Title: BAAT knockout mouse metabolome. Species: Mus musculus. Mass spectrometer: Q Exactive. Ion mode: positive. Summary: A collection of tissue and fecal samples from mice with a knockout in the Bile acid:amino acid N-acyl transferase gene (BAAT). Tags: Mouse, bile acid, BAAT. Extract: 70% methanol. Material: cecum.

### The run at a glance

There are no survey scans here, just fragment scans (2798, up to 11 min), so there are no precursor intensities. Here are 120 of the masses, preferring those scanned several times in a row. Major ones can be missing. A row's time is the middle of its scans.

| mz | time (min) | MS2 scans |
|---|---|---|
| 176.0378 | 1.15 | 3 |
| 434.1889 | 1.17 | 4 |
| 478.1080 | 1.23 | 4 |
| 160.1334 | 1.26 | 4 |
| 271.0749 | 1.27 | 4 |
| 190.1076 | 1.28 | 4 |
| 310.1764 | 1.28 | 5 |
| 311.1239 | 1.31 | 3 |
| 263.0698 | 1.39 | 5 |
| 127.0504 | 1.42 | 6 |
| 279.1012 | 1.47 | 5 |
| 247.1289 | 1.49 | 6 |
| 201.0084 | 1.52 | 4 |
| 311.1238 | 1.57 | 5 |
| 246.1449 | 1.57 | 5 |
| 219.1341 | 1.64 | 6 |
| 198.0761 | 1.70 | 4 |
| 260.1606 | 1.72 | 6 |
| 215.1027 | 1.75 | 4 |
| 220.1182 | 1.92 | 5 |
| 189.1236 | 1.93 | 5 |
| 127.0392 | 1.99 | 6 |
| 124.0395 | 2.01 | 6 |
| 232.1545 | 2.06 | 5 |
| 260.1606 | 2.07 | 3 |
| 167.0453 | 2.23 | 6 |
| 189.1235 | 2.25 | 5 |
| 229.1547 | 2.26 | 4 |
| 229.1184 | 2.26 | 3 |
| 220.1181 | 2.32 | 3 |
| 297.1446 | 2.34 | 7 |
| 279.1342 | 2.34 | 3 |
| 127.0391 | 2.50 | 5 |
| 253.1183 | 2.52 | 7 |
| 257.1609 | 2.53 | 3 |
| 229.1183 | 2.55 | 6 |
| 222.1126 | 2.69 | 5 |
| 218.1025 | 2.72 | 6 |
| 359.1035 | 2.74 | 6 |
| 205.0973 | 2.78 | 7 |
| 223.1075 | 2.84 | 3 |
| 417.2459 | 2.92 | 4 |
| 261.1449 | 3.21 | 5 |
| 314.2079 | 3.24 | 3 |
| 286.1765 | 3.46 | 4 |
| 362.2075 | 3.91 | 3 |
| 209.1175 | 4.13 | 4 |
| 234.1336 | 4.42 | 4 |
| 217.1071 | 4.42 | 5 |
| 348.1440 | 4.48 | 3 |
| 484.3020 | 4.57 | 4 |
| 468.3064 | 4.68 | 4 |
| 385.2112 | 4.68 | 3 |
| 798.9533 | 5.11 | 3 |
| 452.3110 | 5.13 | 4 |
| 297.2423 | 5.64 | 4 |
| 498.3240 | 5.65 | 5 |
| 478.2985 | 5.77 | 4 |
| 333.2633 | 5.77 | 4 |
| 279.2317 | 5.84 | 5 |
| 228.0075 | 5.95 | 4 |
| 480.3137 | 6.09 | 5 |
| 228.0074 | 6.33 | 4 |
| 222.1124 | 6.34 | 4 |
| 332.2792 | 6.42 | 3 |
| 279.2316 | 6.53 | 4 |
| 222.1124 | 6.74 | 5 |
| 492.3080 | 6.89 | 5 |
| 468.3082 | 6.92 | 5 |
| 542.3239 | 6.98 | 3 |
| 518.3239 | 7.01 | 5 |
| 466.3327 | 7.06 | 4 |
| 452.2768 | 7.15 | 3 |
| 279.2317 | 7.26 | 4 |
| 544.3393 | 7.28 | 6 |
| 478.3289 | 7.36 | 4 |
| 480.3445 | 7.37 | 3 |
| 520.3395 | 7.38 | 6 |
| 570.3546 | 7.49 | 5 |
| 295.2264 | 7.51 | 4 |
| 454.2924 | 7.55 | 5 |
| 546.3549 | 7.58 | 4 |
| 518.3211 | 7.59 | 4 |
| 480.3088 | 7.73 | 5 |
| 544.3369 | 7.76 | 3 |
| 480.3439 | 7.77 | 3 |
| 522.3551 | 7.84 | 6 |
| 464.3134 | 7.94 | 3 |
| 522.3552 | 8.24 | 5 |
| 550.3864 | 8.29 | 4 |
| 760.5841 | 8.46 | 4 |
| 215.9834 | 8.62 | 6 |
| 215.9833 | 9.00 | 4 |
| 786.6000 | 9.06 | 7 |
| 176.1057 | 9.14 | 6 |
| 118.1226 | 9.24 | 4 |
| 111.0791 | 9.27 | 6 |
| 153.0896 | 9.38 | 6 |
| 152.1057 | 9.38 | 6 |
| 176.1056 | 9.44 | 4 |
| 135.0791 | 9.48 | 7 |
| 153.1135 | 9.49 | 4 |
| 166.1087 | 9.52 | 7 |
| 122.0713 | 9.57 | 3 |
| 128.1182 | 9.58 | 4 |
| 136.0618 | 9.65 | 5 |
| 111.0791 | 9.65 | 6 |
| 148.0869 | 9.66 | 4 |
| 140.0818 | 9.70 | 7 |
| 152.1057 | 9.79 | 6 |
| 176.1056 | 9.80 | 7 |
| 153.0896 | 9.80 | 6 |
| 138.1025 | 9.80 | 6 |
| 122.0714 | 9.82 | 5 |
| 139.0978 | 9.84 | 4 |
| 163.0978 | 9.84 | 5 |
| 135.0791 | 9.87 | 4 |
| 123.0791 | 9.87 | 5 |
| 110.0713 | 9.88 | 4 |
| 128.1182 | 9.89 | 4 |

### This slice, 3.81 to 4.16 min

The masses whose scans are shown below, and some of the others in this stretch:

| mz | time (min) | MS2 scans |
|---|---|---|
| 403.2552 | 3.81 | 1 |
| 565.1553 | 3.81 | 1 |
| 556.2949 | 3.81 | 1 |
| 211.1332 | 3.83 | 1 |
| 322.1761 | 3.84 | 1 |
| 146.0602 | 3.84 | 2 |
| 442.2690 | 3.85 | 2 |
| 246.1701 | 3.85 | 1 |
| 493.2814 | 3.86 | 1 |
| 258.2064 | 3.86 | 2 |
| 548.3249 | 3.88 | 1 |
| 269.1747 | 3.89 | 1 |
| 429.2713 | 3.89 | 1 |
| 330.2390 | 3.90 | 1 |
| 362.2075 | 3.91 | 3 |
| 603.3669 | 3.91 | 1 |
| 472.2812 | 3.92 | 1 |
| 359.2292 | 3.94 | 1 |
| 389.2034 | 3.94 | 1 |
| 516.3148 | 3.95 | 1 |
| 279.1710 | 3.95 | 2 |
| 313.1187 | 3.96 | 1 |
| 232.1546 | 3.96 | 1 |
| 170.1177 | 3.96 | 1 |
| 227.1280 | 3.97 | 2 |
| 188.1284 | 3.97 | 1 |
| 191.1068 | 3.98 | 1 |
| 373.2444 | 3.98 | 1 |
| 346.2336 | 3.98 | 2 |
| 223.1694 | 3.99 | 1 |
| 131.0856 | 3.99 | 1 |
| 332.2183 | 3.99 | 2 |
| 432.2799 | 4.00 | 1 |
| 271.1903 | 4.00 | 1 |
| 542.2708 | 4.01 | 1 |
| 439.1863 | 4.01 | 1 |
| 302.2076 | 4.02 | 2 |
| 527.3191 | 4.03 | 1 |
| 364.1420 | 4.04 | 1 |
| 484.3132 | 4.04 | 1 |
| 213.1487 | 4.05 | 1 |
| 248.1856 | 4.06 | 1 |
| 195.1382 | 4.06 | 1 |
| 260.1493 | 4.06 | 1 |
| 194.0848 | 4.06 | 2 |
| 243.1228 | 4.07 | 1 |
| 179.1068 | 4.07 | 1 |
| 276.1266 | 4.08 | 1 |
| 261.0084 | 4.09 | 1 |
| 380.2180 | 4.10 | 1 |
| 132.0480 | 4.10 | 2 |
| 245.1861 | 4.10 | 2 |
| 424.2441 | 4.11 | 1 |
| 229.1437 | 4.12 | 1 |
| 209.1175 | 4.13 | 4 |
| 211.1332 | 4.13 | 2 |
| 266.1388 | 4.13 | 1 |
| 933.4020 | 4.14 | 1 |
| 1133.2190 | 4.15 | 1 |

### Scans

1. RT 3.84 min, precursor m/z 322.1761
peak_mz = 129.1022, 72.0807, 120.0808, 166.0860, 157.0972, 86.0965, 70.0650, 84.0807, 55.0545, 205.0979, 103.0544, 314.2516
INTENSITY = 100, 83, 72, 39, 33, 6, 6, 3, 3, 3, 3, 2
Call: [M+H]+ of C16H23N3O4; a weak lead is Val-Gly-Phe, CC(C)C(N)C(=O)NCC(=O)NC(Cc1ccccc1)C(=O)O or something close to it. Class: Polypeptides.
Peak assignments: m/z 70.0650 C4H8N+; m/z 72.0807 C4H10N+; m/z 86.0965 C5H12N+; m/z 120.0808 C8H10N+; m/z 129.1022 C6H13N2O+; m/z 157.0972 C7H13N2O2+; m/z 166.0860 C9H12NO2+

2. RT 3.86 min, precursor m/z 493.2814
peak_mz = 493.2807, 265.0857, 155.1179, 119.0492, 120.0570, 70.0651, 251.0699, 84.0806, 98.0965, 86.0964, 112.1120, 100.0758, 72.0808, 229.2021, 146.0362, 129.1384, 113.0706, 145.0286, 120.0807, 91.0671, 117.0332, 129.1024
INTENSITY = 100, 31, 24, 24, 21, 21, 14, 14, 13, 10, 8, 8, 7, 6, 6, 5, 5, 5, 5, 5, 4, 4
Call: C28H37N4O4+; most likely C28H36N4O4 as [M+H]+. No structure assigned.
Peak assignments: m/z 70.0651 C4H8N+; m/z 72.0808 C4H10N+; m/z 84.0806 C5H10N+; m/z 86.0964 C5H12N+; m/z 98.0965 C6H12N+; m/z 100.0758 C5H10NO+; m/z 112.1120 C7H14N+; m/z 113.0706 C5H9N2O+; m/z 117.0332 C8H5O+; m/z 119.0492 C8H7O+; m/z 120.0570 C8H8O+•; m/z 120.0807 C8H10N+; m/z 129.1024 C6H13N2O+; m/z 129.1384 C7H17N2+; m/z 145.0286 C9H5O2+; m/z 146.0362 C9H6O2+•; m/z 155.1179 C8H15N2O+; m/z 229.2021 C11H25N4O+; m/z 251.0699 C16H11O3+; m/z 265.0857 C17H13O3+; m/z 493.2807 C28H37N4O4+ precursor
Chance of each structure for C28H36N4O4 [M+H]+: O=C1C2c3cc(ccc3OC2c2ccc(O)cc2)C2CC(O)=NCCCN1CCCCNCCCN2: 0.24; O=C1CC2NCCCNCCCCN(CCCN1)C(=O)C=Cc1ccc(O)c(c1)Oc1ccc2cc1: 0.20; O=C1CC2NCCCNCCCCN(CCCN1)C(=O)C1c3c(cccc32)OC1c1ccc(O)cc1: 0.06; O=C1CC2NCCCCNCCCN(CCCN1)C(=O)C1c3cc2ccc3OC1c1ccc(O)cc1: 0.03; not listed: 0.47

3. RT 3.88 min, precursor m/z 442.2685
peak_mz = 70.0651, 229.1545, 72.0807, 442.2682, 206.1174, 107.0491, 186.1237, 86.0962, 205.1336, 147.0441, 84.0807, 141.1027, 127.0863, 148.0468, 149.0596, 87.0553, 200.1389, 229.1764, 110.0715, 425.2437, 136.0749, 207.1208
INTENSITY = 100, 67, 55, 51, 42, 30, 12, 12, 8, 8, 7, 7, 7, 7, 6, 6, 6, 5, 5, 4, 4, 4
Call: C25H36N3O4+; most likely C25H35N3O4 as [M+H]+. No structure assigned. Class: Phenols. A better scan would help confirm this.
Peak assignments: m/z 70.0651 C4H8N+; m/z 72.0807 C4H10N+; m/z 84.0807 C5H10N+; m/z 86.0962 C5H12N+; m/z 87.0553 C3H7N2O+; m/z 107.0491 C7H7O+; m/z 110.0715 C5H8N3+; m/z 127.0863 C6H11N2O+; m/z 136.0749 C8H10NO+; m/z 141.1027 C7H13N2O+; m/z 147.0441 C9H7O2+; m/z 149.0596 C9H9O2+; m/z 186.1237 C8H16N3O2+; m/z 200.1389 C9H18N3O2+; m/z 205.1336 C12H17N2O+; m/z 206.1174 C12H16NO2+; m/z 229.1545 C11H21N2O3+; m/z 425.2437 C25H33N2O4+ (NH3 lost); m/z 442.2682 C25H36N3O4+ precursor
Chance of each structure for C25H35N3O4 [M+H]+: NCCCCN(CCCNC(=O)CCc1ccc(O)cc1)C(=O)CCc1ccc(O)cc1 (in silico): 0.13; O=C(CCc1ccc(O)cc1)NCCCCNCCCNC(=O)CCc1ccc(O)cc1 (in silico): 0.03; not listed: 0.84

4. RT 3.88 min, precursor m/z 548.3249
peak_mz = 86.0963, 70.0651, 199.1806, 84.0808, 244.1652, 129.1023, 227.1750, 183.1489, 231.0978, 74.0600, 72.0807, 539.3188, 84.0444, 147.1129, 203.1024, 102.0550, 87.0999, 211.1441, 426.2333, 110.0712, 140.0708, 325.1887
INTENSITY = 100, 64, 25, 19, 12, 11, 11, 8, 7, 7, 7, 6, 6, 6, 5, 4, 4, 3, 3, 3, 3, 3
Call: Ion formula probably C27H50NO8S+. This spectrum alone may not be enough to confirm it.

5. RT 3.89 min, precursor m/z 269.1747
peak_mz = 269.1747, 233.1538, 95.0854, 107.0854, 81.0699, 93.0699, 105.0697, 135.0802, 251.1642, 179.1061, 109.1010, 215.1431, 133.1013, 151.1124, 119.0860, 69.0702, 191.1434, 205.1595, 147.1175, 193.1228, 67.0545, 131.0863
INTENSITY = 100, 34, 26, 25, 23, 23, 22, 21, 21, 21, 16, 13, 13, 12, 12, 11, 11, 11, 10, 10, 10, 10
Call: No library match. Formula: undetermined. Losses from the precursor: H2O to 251.1642, 2 H2O to 233.1538, 3 H2O to 215.1431, CH2O2 + H2O to 205.1595. Fragments with one fitting formula: 135.0802 C9H11O+, 133.1013 C10H13+, 119.0860 C9H11+, 109.1010 C8H13+, 107.0854 C8H11+, 105.0697 C8H9+, 95.0854 C7H11+, 93.0699 C7H9+, 81.0699 C6H9+, 69.0702 C5H9+, 67.0545 C5H7+.

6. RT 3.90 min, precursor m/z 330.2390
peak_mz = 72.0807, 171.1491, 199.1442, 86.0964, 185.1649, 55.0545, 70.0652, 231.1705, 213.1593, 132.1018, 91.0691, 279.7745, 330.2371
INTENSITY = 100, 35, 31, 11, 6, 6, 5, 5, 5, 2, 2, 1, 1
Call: C16H32N3O4+; most likely C16H31N3O4 as [M+H]+. No structure assigned.
Peak assignments: m/z 55.0545 C4H7+; m/z 70.0652 C4H8N+; m/z 72.0807 C4H10N+; m/z 86.0964 C5H12N+; m/z 171.1491 C9H19N2O+; m/z 185.1649 C10H21N2O+; m/z 199.1442 C10H19N2O2+; m/z 213.1593 C11H21N2O2+; m/z 231.1705 C11H23N2O3+ (C5H9NO lost); m/z 330.2371 C16H32N3O4+ precursor
Chance of each structure for C16H31N3O4 [M+H]+: Val-Val-Leu, CC(C)CC(NC(=O)C(NC(=O)C(N)C(C)C)C(C)C)C(=O)O: 0.29; Val-Val-Ile, CCC(C)C(NC(=O)C(NC(=O)C(N)C(C)C)C(C)C)C(=O)O: 0.18; not listed: 0.53

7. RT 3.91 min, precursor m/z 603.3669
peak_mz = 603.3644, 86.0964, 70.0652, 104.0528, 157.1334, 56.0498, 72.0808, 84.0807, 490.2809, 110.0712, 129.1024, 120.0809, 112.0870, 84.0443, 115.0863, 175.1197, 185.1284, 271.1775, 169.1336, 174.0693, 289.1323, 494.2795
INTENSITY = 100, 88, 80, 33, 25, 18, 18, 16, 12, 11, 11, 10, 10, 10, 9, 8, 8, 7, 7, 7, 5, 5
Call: C26H51N8O6S+; most likely C26H50N8O6S as [M+H]+. No structure assigned.
Peak assignments: m/z 56.0498 C3H6N+; m/z 70.0652 C4H8N+; m/z 72.0808 C4H10N+; m/z 84.0443 C4H6NO+; m/z 84.0807 C5H10N+; m/z 86.0964 C5H12N+; m/z 104.0528 C4H10NS+; m/z 110.0712 C5H8N3+; m/z 112.0870 C5H10N3+; m/z 115.0863 C5H11N2O+; m/z 120.0809 C8H10N+; m/z 129.1024 C6H13N2O+; m/z 157.1334 C8H17N2O+; m/z 169.1336 C9H17N2O+; m/z 174.0693 C6H12N3OS+; m/z 175.1197 C6H15N4O2+; m/z 185.1284 C9H17N2O2+; m/z 289.1323 C11H21N4O3S+; m/z 490.2809 C20H40N7O5S+; m/z 494.2795 C24H40N5O4S+; m/z 603.3644 C26H51N8O6S+ precursor

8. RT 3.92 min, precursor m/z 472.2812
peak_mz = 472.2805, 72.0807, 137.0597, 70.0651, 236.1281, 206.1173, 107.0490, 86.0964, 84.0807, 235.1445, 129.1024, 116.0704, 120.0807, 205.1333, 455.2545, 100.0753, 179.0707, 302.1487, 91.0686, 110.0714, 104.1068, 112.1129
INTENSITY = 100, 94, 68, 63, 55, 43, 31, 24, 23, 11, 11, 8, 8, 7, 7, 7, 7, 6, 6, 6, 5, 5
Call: C26H38N3O5+; most likely C26H37N3O5 as [M+H]+. No structure assigned. Class: Phenols.
Peak assignments: m/z 70.0651 C4H8N+; m/z 72.0807 C4H10N+; m/z 84.0807 C5H10N+; m/z 86.0964 C5H12N+; m/z 100.0753 C5H10NO+; m/z 104.1068 C5H14NO+; m/z 107.0490 C7H7O+; m/z 110.0714 C5H8N3+; m/z 112.1129 C7H14N+; m/z 116.0704 C5H10NO2+; m/z 120.0807 C8H10N+; m/z 129.1024 C6H13N2O+; m/z 137.0597 C8H9O2+; m/z 179.0707 C10H11O3+; m/z 205.1333 C12H17N2O+; m/z 206.1173 C12H16NO2+; m/z 235.1445 C13H19N2O2+; m/z 236.1281 C13H18NO3+; m/z 302.1487 C16H20N3O3+; m/z 455.2545 C26H35N2O5+ (NH3 lost); m/z 472.2805 C26H38N3O5+ precursor
Chance of each structure for C26H37N3O5 [M+H]+: COc1cc(CCC(=O)NCCCN(CCCCN)C(=O)CCc2ccc(O)cc2)ccc1O (in silico): 0.12; COc1cc(CCC(=O)N(CCCCN)CCCNC(=O)CCc2ccc(O)cc2)ccc1O (in silico): 0.05; not listed: 0.83

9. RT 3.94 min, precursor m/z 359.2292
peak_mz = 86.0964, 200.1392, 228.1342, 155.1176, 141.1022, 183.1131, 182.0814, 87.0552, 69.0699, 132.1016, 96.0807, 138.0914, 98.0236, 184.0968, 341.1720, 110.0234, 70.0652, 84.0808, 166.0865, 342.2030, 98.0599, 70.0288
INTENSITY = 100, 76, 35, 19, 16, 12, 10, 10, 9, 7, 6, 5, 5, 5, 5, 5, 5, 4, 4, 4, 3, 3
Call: [M+H]+ of C16H30N4O5; a weak lead is Asn-Leu-Ile, CCC(C)C(NC(=O)C(CC(C)C)NC(=O)C(N)CC(N)=O)C(=O)O or something close to it. Class: Polypeptides.
Peak assignments: m/z 69.0699 C5H9+; m/z 70.0652 C4H8N+; m/z 84.0808 C5H10N+; m/z 86.0964 C5H12N+; m/z 87.0552 C3H7N2O+; m/z 96.0807 C6H10N+; m/z 98.0236 C4H4NO2+; m/z 110.0234 C5H4NO2+; m/z 132.1016 C6H14NO2+; m/z 138.0914 C8H12NO+; m/z 141.1022 C7H13N2O+; m/z 155.1176 C8H15N2O+; m/z 166.0865 C9H12NO2+; m/z 182.0814 C9H12NO3+; m/z 183.1131 C9H15N2O2+; m/z 184.0968 C9H14NO3+; m/z 200.1392 C9H18N3O2+; m/z 228.1342 C10H18N3O3+

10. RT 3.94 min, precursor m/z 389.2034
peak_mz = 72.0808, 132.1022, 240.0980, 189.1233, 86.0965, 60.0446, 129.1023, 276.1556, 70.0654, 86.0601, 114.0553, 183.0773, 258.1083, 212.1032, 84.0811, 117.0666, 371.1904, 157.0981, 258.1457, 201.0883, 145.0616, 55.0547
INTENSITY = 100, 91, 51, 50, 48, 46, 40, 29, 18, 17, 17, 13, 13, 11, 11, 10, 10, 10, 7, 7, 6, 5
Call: Ion formula probably C16H29N4O7+.
Peak assignments: m/z 55.0547 C4H7+; m/z 60.0446 C2H6NO+; m/z 70.0654 C4H8N+; m/z 72.0808 C4H10N+; m/z 84.0811 C5H10N+; m/z 86.0601 C4H8NO+; m/z 86.0965 C5H12N+; m/z 114.0553 C5H8NO2+; m/z 117.0666 C4H9N2O2+; m/z 129.1023 C6H13N2O+; m/z 132.1022 C6H14NO2+; m/z 145.0616 C5H9N2O3+; m/z 157.0981 C7H13N2O2+; m/z 183.0773 C8H11N2O3+; m/z 189.1233 C8H17N2O3+; m/z 212.1032 C9H14N3O3+; m/z 240.0980 C10H14N3O4+; m/z 258.1083 C10H16N3O5+; m/z 276.1556 C11H22N3O5+

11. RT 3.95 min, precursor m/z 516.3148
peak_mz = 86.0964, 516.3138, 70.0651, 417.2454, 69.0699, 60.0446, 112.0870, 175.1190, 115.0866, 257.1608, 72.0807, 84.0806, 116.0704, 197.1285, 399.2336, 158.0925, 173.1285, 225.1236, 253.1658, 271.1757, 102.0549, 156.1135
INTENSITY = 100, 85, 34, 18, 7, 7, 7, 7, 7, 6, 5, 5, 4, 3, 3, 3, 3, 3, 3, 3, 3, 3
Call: C22H42N7O7+; most likely C22H41N7O7 as [M+H]+. No structure assigned.
Peak assignments: m/z 60.0446 C2H6NO+; m/z 69.0699 C5H9+; m/z 70.0651 C4H8N+; m/z 72.0807 C4H10N+; m/z 84.0806 C5H10N+; m/z 86.0964 C5H12N+; m/z 112.0870 C5H10N3+; m/z 115.0866 C5H11N2O+; m/z 116.0704 C5H10NO2+; m/z 175.1190 C6H15N4O2+; m/z 257.1608 C11H21N4O3+; m/z 417.2454 C17H33N6O6+ (C5H9NO lost); m/z 516.3138 C22H42N7O7+ precursor

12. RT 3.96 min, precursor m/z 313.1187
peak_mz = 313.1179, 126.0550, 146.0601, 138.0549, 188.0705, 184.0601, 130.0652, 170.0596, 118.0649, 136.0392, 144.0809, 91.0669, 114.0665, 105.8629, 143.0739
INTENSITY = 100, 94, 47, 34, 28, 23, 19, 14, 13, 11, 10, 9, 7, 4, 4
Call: Tentatively Calipyridone C, Cc1cc(O)cc(=O)n1C(Cc1c[nH]c2ccccc12)C(=O)O (C17H16N2O4, [M+H]+).
Peak assignments: m/z 118.0649 C8H8N+; m/z 126.0550 C6H8NO2+; m/z 130.0652 C9H8N+; m/z 136.0392 C7H6NO2+; m/z 138.0549 C7H8NO2+; m/z 144.0809 C10H10N+; m/z 146.0601 C9H8NO+; m/z 170.0596 C11H8NO+; m/z 184.0601 C8H10NO4+; m/z 188.0705 C11H10NO2+; m/z 313.1179 C17H17N2O4+ precursor
Chance of each structure for C17H16N2O4 [M+H]+: Calipyridone C, Cc1cc(O)cc(=O)n1C(Cc1c[nH]c2ccccc12)C(=O)O: 0.53; not listed: 0.47

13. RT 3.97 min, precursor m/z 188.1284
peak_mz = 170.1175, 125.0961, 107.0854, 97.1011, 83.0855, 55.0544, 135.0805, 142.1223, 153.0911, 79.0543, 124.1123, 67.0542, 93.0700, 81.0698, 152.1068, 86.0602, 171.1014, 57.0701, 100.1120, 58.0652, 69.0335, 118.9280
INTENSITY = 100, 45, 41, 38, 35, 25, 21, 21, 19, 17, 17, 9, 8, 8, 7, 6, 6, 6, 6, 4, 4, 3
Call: Tentatively 9-amino-9-oxononanoic acid, NC(=O)CCCCCCCC(=O)O (C9H17NO3, [M+H]+). Class: Fatty Acyls.
Peak assignments: m/z 55.0544 C4H7+; m/z 57.0701 C4H9+; m/z 67.0542 C5H7+; m/z 79.0543 C6H7+; m/z 81.0698 C6H9+; m/z 83.0855 C6H11+; m/z 86.0602 C4H8NO+; m/z 93.0700 C7H9+; m/z 97.1011 C7H13+ (C2H5NO3 lost); m/z 100.1120 C6H14N+ (C3H4O3 lost); m/z 107.0854 C8H11+; m/z 124.1123 C8H14N+ (CH2O2 + H2O lost); m/z 125.0961 C8H13O+ (CH5NO2 lost); m/z 135.0805 C9H11O+ (2 H2O + NH3 lost); m/z 142.1223 C8H16NO+ (CH2O2 lost); m/z 152.1068 C9H14NO+ (2 H2O lost); m/z 153.0911 C9H13O2+ (H2O + NH3 lost); m/z 170.1175 C9H16NO2+ (H2O lost); m/z 171.1014 C9H15O3+ (NH3 lost)
Chance of each structure for C9H17NO3 [M+H]+: 9-amino-9-oxononanoic acid, NC(=O)CCCCCCCC(=O)O: 0.52; 8-amino-7-oxononanoic acid, CC(N)C(=O)CCCCCC(=O)O: 0.07; 8-amino-2-methyl-8-oxooctanoic acid, CC(CCCCCC(N)=O)C(=O)O: 0.05; not listed: 0.36

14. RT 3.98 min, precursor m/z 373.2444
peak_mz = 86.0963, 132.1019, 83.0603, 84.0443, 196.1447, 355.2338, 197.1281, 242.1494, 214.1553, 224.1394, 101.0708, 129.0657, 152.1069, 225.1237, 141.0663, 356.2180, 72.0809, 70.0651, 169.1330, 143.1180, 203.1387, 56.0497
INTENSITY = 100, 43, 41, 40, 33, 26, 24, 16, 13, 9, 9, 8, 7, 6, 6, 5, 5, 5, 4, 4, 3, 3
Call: C17H33N4O5+; most likely C17H32N4O5 as [M+H]+. No structure assigned.
Peak assignments: m/z 70.0651 C4H8N+; m/z 72.0809 C4H10N+; m/z 83.0603 C4H7N2+; m/z 84.0443 C4H6NO+; m/z 86.0963 C5H12N+; m/z 101.0708 C4H9N2O+; m/z 129.0657 C5H9N2O2+; m/z 132.1019 C6H14NO2+; m/z 141.0663 C6H9N2O2+; m/z 143.1180 C7H15N2O+; m/z 152.1069 C9H14NO+; m/z 169.1330 C9H17N2O+; m/z 196.1447 C10H18N3O+; m/z 197.1281 C10H17N2O2+; m/z 214.1553 C10H20N3O2+; m/z 224.1394 C11H18N3O2+; m/z 225.1237 C11H17N2O3+; m/z 242.1494 C11H20N3O3+; m/z 355.2338 C17H31N4O4+ (H2O lost); m/z 356.2180 C17H30N3O5+ (NH3 lost)
Chance of each structure for C17H32N4O5 [M+H]+: Gln-Ile-Leu, CCC(C)C(NC(=O)C(N)CCC(N)=O)C(=O)NC(CC(C)C)C(=O)O: 0.08; Gln-Leu-Ile, CCC(C)C(NC(=O)C(CC(C)C)NC(=O)C(N)CCC(N)=O)C(=O)O: 0.05; Gln-Leu-Leu, CC(C)CC(NC(=O)C(CC(C)C)NC(=O)C(N)CCC(N)=O)C(=O)O: 0.05; not listed: 0.82

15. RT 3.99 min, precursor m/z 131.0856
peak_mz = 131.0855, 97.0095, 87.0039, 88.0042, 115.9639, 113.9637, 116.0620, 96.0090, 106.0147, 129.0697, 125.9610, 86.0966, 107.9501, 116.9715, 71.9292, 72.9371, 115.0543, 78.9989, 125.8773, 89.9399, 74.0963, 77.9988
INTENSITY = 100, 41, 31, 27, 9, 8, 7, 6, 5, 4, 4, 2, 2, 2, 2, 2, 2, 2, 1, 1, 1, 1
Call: Ion formula probably C10H11+. Another ion of the same compound would help confirm this.

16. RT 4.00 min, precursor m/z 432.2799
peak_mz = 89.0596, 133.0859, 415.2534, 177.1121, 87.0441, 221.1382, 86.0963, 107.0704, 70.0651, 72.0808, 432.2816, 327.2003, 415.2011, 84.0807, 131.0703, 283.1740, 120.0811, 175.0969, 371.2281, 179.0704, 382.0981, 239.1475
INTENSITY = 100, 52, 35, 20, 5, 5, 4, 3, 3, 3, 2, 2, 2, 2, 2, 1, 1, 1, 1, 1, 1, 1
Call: Likely Nonaethylene glycol, OCCOCCOCCOCCOCCOCCOCCOCCOCCO (C18H38O10, [M+NH4]+). Class: Organooxygen compounds.
Peak assignments: m/z 87.0441 C4H7O2+; m/z 89.0596 C4H9O2+ from *CCOCCO; m/z 133.0859 C6H13O3+ from *CCOCCOCCO; m/z 177.1121 C8H17O4+ from *CCOCCOCCOCCO; m/z 221.1382 C10H21O5+ from *CCOCCOCCOCCOCCO; m/z 415.2534 C18H39O10+ (NH3 lost); m/z 432.2816 C18H42NO10+ precursor
Chance of each structure for C18H38O10 [M+NH4]+: Nonaethylene glycol, OCCOCCOCCOCCOCCOCCOCCOCCOCCO: 0.88; not listed: 0.12

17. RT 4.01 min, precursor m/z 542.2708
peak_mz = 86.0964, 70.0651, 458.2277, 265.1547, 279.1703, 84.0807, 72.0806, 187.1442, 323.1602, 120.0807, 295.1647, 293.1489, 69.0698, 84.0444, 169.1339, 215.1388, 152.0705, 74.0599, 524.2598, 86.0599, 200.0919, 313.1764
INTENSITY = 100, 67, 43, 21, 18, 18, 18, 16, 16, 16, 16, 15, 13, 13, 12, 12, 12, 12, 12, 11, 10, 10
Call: C25H40N3O10+; most likely C25H39N3O10 as [M+H]+. No structure assigned. Class: Carboxylic acids and derivatives.
Peak assignments: m/z 69.0698 C5H9+; m/z 70.0651 C4H8N+; m/z 72.0806 C4H10N+; m/z 74.0599 C3H8NO+; m/z 84.0444 C4H6NO+; m/z 84.0807 C5H10N+; m/z 86.0599 C4H8NO+; m/z 86.0964 C5H12N+; m/z 120.0807 C8H10N+; m/z 152.0705 C8H10NO2+; m/z 169.1339 C9H17N2O+; m/z 187.1442 C9H19N2O2+; m/z 200.0919 C9H14NO4+; m/z 215.1388 C10H19N2O3+; m/z 265.1547 C14H21N2O3+; m/z 279.1703 C15H23N2O3+; m/z 293.1489 C15H21N2O4+; m/z 295.1647 C15H23N2O4+; m/z 313.1764 C15H25N2O5+; m/z 323.1602 C16H23N2O5+; m/z 458.2277 C24H32N3O6+; m/z 524.2598 C25H38N3O9+ (H2O lost)
Chance of each structure for C25H39N3O10 [M+H]+: CCC(C)C(NC(=O)C(NCC(=O)C(O)C(O)C(O)CO)C(C)O)C(=O)NC(Cc1ccccc1)C(=O)O (in silico): 0.17; not listed: 0.83

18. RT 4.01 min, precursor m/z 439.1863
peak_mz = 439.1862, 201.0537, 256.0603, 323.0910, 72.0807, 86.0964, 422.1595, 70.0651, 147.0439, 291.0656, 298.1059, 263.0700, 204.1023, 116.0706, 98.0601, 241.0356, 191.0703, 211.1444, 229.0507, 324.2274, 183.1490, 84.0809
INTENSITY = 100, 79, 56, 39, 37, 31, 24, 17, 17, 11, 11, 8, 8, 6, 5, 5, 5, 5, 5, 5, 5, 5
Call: C24H27N2O6+; most likely C24H26N2O6 as [M+H]+. No structure assigned.
Peak assignments: m/z 70.0651 C4H8N+; m/z 72.0807 C4H10N+; m/z 84.0809 C5H10N+; m/z 86.0964 C5H12N+; m/z 98.0601 C5H8NO+; m/z 116.0706 C5H10NO2+; m/z 147.0439 C9H7O2+; m/z 183.1490 C10H19N2O+; m/z 191.0703 C11H11O3+; m/z 201.0537 C12H9O3+; m/z 204.1023 C12H14NO2+; m/z 211.1444 C11H19N2O2+; m/z 256.0603 C14H10NO4+; m/z 263.0700 C17H11O3+; m/z 291.0656 C18H11O4+; m/z 323.0910 C19H15O5+; m/z 422.1595 C24H24NO6+ (NH3 lost); m/z 439.1862 C24H27N2O6+ precursor

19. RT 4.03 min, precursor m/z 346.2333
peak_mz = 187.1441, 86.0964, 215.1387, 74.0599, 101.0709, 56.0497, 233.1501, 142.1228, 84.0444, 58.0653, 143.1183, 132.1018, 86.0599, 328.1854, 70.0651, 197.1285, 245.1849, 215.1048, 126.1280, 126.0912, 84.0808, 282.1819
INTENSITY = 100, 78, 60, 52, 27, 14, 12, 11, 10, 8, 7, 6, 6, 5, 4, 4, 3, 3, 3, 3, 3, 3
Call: C16H32N3O5+; most likely C16H31N3O5 as [M+H]+. No structure assigned. Class: Polypeptides.
Peak assignments: m/z 56.0497 C3H6N+; m/z 58.0653 C3H8N+; m/z 74.0599 C3H8NO+; m/z 84.0444 C4H6NO+; m/z 86.0599 C4H8NO+; m/z 86.0964 C5H12N+; m/z 101.0709 C4H9N2O+; m/z 132.1018 C6H14NO2+; m/z 142.1228 C8H16NO+; m/z 143.1183 C7H15N2O+; m/z 187.1441 C9H19N2O2+; m/z 215.1387 C10H19N2O3+; m/z 233.1501 C10H21N2O4+
Chance of each structure for C16H31N3O5 [M+H]+: Thr-Ile-Ile, CCC(C)C(NC(=O)C(NC(=O)C(N)C(C)O)C(C)CC)C(=O)O: 0.13; Thr-Ile-Leu, CCC(C)C(NC(=O)C(N)C(C)O)C(=O)NC(CC(C)C)C(=O)O: 0.07; Thr-Leu-Ile, CCC(C)C(NC(=O)C(CC(C)C)NC(=O)C(N)C(C)O)C(=O)O: 0.05; not listed: 0.75

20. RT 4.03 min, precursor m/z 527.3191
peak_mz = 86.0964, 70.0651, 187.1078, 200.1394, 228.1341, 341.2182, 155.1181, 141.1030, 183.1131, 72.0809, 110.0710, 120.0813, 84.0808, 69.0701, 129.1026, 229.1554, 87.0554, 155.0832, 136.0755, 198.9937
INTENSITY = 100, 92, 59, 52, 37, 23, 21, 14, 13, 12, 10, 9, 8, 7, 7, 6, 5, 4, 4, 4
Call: C24H43N6O7+; most likely C24H42N6O7 as [M+H]+. No structure assigned.
Peak assignments: m/z 69.0701 C5H9+; m/z 70.0651 C4H8N+; m/z 72.0809 C4H10N+; m/z 84.0808 C5H10N+; m/z 86.0964 C5H12N+; m/z 87.0554 C3H7N2O+; m/z 110.0710 C5H8N3+; m/z 120.0813 C8H10N+; m/z 129.1026 C6H13N2O+; m/z 136.0755 C8H10NO+; m/z 141.1030 C7H13N2O+; m/z 155.1181 C8H15N2O+; m/z 183.1131 C9H15N2O2+; m/z 187.1078 C8H15N2O3+; m/z 200.1394 C9H18N3O2+; m/z 228.1341 C10H18N3O3+; m/z 229.1554 C11H21N2O3+; m/z 341.2182 C16H29N4O4+

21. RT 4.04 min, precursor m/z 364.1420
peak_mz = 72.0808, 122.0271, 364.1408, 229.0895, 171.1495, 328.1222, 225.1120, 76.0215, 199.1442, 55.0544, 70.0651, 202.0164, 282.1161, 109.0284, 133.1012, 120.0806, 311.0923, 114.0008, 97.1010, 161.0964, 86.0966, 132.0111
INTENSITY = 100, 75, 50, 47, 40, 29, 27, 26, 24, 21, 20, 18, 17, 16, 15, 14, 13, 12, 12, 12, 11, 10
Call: Ion formula probably C15H26NO7S+.
Peak assignments: m/z 55.0544 C4H7+; m/z 70.0651 C4H8N+; m/z 72.0808 C4H10N+; m/z 76.0215 C2H6NS+; m/z 86.0966 C5H12N+; m/z 97.1010 C7H13+; m/z 109.0284 C6H5O2+; m/z 114.0008 C4H4NOS+; m/z 120.0806 C8H10N+; m/z 122.0271 C3H8NO2S+; m/z 132.0111 C4H6NO2S+; m/z 133.1012 C10H13+; m/z 161.0964 C11H13O+; m/z 202.0164 C7H8NO4S+; m/z 225.1120 C12H17O4+; m/z 229.0895 C11H17O3S+; m/z 282.1161 C14H20NO3S+; m/z 328.1222 C15H22NO5S+ (2 H2O lost); m/z 364.1408 C15H26NO7S+ precursor
Chance of each structure for C15H25NO7S [M+H]+: NC(CSC(CC(=O)CCCCCCCC(=O)O)C(=O)O)C(=O)O (in silico): 0.12; not listed: 0.88

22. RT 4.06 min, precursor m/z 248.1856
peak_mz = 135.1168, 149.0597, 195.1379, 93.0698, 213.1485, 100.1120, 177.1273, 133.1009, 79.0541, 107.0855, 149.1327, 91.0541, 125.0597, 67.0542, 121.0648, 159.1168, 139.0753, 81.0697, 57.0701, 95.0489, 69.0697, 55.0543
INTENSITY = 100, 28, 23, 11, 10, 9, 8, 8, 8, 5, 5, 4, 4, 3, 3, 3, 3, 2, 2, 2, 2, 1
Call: C12H26NO4+; most likely C12H22O4 as [M+NH4]+. No structure assigned.
Peak assignments: m/z 79.0541 C6H7+; m/z 93.0698 C7H9+; m/z 107.0855 C8H11+; m/z 133.1009 C10H13+; m/z 135.1168 C10H15+; m/z 149.1327 C11H17+; m/z 177.1273 C12H17O+; m/z 195.1379 C12H19O2+ (2 H2O + NH3 lost); m/z 213.1485 C12H21O3+ (H2O + NH3 lost)

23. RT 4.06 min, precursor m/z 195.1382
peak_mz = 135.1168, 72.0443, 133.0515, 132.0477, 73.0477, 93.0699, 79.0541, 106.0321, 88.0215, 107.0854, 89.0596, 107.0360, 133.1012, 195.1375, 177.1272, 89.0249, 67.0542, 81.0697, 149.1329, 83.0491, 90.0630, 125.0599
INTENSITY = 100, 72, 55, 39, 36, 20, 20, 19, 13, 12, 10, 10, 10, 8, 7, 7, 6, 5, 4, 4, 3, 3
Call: C12H19O2+; most likely C12H18O2 as [M+H]+. No structure assigned. Much of the strong signal is not assigned to this ion.

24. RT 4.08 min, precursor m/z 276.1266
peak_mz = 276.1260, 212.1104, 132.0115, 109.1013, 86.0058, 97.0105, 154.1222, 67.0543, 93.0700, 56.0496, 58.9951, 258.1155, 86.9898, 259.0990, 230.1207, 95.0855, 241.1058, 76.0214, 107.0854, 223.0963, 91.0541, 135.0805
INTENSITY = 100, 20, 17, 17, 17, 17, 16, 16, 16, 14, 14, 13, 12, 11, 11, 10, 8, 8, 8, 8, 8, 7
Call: Tentatively 2-(7-carboxyheptyl)-1,3-thiazolidine-4-carboxylic acid, O=C(O)CCCCCCCC1NC(C(=O)O)CS1 (C12H21NO4S, [M+H]+). Class: Carboxylic acids and derivatives.
Peak assignments: m/z 56.0496 C3H6N+; m/z 58.9951 C2H3S+; m/z 67.0543 C5H7+; m/z 76.0214 C2H6NS+; m/z 86.0058 C3H4NS+; m/z 86.9898 C3H3OS+; m/z 91.0541 C7H7+; m/z 93.0700 C7H9+; m/z 95.0855 C7H11+; m/z 97.0105 C5H5S+; m/z 107.0854 C8H11+; m/z 109.1013 C8H13+; m/z 132.0115 C4H6NO2S+; m/z 135.0805 C9H11O+; m/z 154.1222 C9H16NO+; m/z 212.1104 C11H18NOS+ (CH2O2 + H2O lost); m/z 230.1207 C11H20NO2S+ (CH2O2 lost); m/z 258.1155 C12H20NO3S+ (H2O lost); m/z 259.0990 C12H19O4S+ (NH3 lost); m/z 276.1260 C12H22NO4S+ precursor
Chance of each structure for C12H21NO4S [M+H]+: 2-(7-carboxyheptyl)-1,3-thiazolidine-4-carboxylic acid, O=C(O)CCCCCCCC1NC(C(=O)O)CS1: 0.66; not listed: 0.34

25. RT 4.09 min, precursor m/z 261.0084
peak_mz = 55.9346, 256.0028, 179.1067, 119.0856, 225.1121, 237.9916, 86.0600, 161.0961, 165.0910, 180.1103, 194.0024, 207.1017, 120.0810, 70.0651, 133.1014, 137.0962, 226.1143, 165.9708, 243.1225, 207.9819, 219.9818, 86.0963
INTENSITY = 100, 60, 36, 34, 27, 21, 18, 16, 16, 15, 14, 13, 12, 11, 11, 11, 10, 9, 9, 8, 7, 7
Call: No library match. Formula: undetermined.

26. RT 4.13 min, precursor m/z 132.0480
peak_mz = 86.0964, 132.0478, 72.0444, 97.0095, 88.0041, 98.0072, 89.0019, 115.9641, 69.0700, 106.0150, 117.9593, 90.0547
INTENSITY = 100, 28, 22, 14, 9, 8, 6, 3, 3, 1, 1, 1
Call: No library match. Formula: undetermined. Fragments with one fitting formula: 72.0444 C3H6NO+.

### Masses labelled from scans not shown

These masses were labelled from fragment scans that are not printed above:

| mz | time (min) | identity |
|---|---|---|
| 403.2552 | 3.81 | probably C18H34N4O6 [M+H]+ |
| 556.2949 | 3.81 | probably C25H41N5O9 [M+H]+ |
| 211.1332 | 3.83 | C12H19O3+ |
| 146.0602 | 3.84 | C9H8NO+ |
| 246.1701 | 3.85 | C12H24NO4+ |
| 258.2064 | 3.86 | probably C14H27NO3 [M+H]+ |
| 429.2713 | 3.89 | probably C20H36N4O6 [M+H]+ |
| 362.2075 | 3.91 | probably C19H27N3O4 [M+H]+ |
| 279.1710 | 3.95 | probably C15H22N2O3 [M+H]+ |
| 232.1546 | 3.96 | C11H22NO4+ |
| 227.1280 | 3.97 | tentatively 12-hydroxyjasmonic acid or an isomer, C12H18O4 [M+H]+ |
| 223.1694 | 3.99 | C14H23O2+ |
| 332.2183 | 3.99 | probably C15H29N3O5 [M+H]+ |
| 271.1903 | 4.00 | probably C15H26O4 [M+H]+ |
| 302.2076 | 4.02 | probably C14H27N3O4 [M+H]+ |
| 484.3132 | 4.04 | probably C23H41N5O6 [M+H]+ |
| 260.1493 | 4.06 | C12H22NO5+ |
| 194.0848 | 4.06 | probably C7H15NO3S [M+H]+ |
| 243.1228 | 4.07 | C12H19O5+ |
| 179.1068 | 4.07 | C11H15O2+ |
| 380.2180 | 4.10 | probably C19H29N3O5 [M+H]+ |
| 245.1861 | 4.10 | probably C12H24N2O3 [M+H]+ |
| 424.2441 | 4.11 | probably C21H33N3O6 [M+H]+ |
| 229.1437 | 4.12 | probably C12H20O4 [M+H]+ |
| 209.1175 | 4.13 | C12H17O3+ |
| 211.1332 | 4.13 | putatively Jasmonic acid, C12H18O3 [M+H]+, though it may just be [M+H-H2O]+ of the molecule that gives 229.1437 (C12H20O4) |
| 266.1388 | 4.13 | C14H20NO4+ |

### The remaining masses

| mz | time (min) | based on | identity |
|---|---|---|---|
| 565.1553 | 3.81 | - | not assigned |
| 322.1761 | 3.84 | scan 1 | tentatively Val-Gly-Phe or an isomer, C16H23N3O4 [M+H]+ |
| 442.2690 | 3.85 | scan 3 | probably C25H35N3O4 [M+H]+ |
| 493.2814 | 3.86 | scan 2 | probably C28H36N4O4 [M+H]+ |
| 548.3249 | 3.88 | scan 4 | tentatively C27H50NO8S+ |
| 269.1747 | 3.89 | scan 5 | not assigned |
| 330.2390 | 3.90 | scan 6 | probably C16H31N3O4 [M+H]+ |
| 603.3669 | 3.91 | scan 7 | probably C26H50N8O6S [M+H]+ |
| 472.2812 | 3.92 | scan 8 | probably C26H37N3O5 [M+H]+ |
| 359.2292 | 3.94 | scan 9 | tentatively Asn-Leu-Ile or an isomer, C16H30N4O5 [M+H]+ |
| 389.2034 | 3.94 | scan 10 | tentatively C16H29N4O7+ |
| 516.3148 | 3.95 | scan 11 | probably C22H41N7O7 [M+H]+ |
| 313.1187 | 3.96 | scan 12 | tentatively Calipyridone C, C17H16N2O4 [M+H]+ |
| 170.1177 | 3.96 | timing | probably [M+H-H2O]+ of the molecule that gives 188.1284 (tentatively 9-amino-9-oxononanoic acid) |
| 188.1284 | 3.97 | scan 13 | tentatively 9-amino-9-oxononanoic acid, C9H17NO3 [M+H]+ |
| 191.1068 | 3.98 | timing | probably [M+H-2H2O]+ of the molecule that gives 227.1280 (tentatively 12-hydroxyjasmonic acid or an isomer) |
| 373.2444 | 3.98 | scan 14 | probably C17H32N4O5 [M+H]+ |
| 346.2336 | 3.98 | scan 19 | probably C16H31N3O5 [M+H]+ |
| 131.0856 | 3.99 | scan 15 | tentatively C10H11+ |
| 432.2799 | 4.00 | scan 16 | likely Nonaethylene glycol, C18H38O10 [M+NH4]+, usually a lab contaminant |
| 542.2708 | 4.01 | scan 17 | probably C25H39N3O10 [M+H]+ |
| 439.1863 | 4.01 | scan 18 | probably C24H26N2O6 [M+H]+ |
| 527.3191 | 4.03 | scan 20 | probably C24H42N6O7 [M+H]+ |
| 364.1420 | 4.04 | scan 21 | tentatively C15H26NO7S+ |
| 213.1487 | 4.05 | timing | probably [M+H-H2O]+ of the molecule that gives 248.1856 (C12H22O4) |
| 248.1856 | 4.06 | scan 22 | probably C12H22O4 [M+NH4]+ |
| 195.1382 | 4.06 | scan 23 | probably C12H18O2 [M+H]+ (the spectrum may be mixed) |
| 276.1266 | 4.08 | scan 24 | tentatively 2-(7-carboxyheptyl)-1,3-thiazolidine-4-carboxylic acid, C12H21NO4S [M+H]+ |
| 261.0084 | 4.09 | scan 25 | not assigned |
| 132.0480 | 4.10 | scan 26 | not assigned |
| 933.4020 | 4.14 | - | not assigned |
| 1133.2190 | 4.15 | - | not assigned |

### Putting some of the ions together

- At 3.97 min, 2 masses probably come from one molecule, tentatively 12-hydroxyjasmonic acid or an isomer (C12H18O4): 227.1280 [M+H]+ and 191.1068 [M+H-2H2O]+.
- At 3.97 min, 2 masses probably come from one molecule, tentatively 9-amino-9-oxononanoic acid (C9H17NO3): 188.1284 [M+H]+ and 170.1177 [M+H-H2O]+.
- At 4.06 min, 2 masses probably come from one molecule, C12H22O4: 248.1856 [M+NH4]+ and 213.1487 [M+H-H2O]+.